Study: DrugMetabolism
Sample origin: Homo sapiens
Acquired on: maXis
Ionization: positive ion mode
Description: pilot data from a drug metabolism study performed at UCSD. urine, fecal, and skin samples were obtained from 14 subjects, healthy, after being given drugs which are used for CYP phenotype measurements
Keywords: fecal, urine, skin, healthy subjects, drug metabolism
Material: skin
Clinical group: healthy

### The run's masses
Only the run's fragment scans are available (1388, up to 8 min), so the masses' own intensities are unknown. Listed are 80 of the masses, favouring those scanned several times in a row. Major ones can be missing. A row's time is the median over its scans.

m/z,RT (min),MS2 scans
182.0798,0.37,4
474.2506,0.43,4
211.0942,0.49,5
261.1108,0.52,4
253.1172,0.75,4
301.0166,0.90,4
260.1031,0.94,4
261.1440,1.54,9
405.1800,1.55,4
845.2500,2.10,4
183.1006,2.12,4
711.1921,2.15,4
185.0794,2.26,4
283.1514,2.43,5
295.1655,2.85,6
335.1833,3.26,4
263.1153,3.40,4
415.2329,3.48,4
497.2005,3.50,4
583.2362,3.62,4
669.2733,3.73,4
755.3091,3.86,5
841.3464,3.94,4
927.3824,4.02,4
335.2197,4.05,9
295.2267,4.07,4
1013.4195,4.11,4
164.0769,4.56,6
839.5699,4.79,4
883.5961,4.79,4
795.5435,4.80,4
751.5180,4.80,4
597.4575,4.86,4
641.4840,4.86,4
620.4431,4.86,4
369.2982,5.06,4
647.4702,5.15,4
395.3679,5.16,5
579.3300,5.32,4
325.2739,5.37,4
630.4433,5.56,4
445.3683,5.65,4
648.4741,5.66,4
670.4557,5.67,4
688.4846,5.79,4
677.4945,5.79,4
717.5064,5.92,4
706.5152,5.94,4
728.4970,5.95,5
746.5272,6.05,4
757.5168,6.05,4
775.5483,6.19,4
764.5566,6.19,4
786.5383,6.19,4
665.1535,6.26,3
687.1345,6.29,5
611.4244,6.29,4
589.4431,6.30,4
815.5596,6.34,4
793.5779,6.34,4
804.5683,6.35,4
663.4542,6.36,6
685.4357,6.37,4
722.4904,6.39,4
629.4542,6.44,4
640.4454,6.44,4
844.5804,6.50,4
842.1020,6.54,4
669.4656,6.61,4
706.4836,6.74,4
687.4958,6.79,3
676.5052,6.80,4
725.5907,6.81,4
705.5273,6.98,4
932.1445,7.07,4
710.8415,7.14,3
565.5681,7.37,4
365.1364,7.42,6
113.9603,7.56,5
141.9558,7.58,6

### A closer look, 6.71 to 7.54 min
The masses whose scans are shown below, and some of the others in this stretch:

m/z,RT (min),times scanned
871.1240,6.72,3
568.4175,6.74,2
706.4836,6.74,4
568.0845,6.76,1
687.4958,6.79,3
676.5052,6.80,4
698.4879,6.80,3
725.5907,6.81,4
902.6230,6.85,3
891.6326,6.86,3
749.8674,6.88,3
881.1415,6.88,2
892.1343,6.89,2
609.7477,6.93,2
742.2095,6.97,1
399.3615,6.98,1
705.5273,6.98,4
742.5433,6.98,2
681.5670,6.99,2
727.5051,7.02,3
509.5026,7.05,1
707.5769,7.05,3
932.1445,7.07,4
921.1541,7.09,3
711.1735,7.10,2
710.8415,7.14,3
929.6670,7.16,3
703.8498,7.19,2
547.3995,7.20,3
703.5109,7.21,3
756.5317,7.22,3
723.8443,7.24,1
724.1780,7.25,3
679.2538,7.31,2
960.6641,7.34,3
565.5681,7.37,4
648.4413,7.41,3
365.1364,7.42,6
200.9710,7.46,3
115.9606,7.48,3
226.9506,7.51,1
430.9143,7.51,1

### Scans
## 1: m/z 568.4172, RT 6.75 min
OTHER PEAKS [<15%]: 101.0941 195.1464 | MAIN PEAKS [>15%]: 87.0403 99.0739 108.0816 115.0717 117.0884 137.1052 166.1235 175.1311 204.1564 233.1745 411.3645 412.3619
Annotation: By mass alone: 166.1235 C10H16NO+, 108.0816 C7H10N+.

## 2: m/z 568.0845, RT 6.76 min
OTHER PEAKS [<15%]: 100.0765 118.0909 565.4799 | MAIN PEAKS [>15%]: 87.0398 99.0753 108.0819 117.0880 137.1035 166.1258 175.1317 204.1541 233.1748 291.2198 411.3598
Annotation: By mass alone: 108.0819 C7H10N+.

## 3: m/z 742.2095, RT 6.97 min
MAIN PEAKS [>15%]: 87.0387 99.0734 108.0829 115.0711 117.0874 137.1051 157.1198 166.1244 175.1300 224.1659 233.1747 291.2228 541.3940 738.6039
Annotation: Level 4: C33H30F3N7O10 | [M+H]+.
Peak assignments:
- 108.0829 C4H11FNO+
- 137.1051 C8H13N2+
- 166.1244 C7H17FNO2+

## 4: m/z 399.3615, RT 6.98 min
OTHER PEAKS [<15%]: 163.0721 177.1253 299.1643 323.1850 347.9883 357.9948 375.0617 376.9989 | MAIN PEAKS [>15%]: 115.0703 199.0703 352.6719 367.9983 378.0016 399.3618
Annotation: Tentative composition C28H47O+. This scan alone may not settle the call. Much of the strong signal is not assigned to this ion.

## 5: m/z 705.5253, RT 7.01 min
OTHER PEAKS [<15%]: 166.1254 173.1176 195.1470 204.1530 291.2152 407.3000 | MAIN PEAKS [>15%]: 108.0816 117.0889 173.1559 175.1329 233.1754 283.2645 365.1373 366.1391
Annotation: By mass alone: 108.0816 C7H10N+.

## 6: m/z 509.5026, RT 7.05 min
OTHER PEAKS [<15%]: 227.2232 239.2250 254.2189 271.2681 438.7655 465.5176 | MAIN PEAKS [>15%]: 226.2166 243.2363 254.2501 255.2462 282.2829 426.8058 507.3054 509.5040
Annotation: The ion is C32H65N2O2+. This scan alone may not settle the call.

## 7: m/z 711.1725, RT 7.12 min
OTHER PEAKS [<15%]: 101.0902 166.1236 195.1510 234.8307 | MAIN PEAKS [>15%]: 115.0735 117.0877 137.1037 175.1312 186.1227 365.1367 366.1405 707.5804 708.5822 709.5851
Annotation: By mass alone: 166.1236 C10H16NO+.

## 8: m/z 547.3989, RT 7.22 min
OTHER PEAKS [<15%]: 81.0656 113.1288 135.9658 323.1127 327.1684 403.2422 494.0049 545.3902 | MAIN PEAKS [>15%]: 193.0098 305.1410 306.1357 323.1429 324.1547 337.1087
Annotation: The ion is C33H55O6+. Much of the strong signal is not assigned to this ion.

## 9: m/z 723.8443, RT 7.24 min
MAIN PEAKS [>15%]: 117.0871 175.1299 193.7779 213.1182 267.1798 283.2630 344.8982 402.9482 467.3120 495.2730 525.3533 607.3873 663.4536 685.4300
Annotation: No annotation.

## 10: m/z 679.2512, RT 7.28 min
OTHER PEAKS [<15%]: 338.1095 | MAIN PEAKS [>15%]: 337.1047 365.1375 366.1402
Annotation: Ranked ion formulas (unconfirmed): C33H44O13P+ 0.10.

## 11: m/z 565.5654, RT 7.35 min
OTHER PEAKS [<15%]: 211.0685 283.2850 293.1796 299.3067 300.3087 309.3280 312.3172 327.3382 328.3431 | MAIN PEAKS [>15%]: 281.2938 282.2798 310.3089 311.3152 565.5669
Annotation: [M+H]+ of C36H72N2O2; probably N-[2-(hexadecanoylamino)ethyl]octadecanamide, CCCCCCCCCCCCCCCCCC(=O)NCCNC(=O)CCCCCCCCCCCCCCC or a near isomer.
Peak assignments:
- 281.2938 C18H37N2+
- 282.2798 C18H36NO+
- 299.3067 C18H39N2O+
- 309.3280 C20H41N2+
- 310.3089 C20H40NO+
- 327.3382 C20H43N2O+
- 565.5669 C36H73N2O2+ (precursor)

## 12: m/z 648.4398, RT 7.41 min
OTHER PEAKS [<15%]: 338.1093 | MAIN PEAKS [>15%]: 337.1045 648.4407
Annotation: Ranked ion formulas (unconfirmed): C37H63NO6P+ 0.10.

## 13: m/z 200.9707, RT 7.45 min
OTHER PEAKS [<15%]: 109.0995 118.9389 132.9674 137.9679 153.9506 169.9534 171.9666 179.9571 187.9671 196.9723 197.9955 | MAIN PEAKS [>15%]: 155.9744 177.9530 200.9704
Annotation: Reads as inorganic or metal-containing ion. This scan alone may not settle the call.

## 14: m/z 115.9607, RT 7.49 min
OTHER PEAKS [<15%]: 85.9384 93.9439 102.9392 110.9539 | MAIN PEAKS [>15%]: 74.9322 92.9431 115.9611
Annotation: Reads as inorganic or metal-containing ion.

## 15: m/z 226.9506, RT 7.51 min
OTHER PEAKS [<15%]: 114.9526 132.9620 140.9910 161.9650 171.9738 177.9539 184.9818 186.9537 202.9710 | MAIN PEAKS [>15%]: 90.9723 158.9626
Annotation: Reads as salt cluster ion.

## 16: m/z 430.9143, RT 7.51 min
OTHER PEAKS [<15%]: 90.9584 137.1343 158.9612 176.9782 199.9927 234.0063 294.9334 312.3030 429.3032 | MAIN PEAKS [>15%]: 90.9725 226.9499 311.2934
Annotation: Reads as salt cluster ion.

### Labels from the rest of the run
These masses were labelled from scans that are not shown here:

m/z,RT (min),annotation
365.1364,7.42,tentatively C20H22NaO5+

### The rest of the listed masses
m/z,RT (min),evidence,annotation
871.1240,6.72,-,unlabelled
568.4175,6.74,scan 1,unlabelled
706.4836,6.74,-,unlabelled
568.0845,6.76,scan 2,unlabelled
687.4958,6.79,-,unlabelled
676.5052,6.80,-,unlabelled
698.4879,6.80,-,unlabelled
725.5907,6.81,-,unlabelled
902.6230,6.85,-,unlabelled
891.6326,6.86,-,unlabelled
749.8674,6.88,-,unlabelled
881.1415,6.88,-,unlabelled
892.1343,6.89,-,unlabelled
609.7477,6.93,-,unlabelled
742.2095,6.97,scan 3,probably C33H30F3N7O10 [M+H]+
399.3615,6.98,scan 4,tentatively C28H47O+ (the spectrum may be mixed)
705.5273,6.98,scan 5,unlabelled
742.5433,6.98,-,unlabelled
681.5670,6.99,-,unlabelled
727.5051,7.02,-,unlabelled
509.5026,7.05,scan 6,probably C32H65N2O2+
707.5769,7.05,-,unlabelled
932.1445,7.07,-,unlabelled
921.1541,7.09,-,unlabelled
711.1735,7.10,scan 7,unlabelled
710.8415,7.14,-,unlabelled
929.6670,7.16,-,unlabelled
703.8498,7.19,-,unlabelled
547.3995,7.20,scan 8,probably C33H55O6+ (the spectrum may be mixed)
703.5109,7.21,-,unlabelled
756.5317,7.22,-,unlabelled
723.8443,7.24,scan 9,unlabelled
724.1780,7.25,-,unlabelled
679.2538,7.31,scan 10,unlabelled
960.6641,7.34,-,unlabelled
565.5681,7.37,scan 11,"likely N-[2-(hexadecanoylamino)ethyl]octadecanamide or an isomer, C36H72N2O2 [M+H]+, usually a lab contaminant"
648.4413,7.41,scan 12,unlabelled
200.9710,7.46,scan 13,probably an inorganic or metal-containing ion
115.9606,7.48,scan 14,probably an inorganic or metal-containing ion
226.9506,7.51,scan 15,probably a salt cluster ion
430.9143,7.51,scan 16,probably a salt cluster ion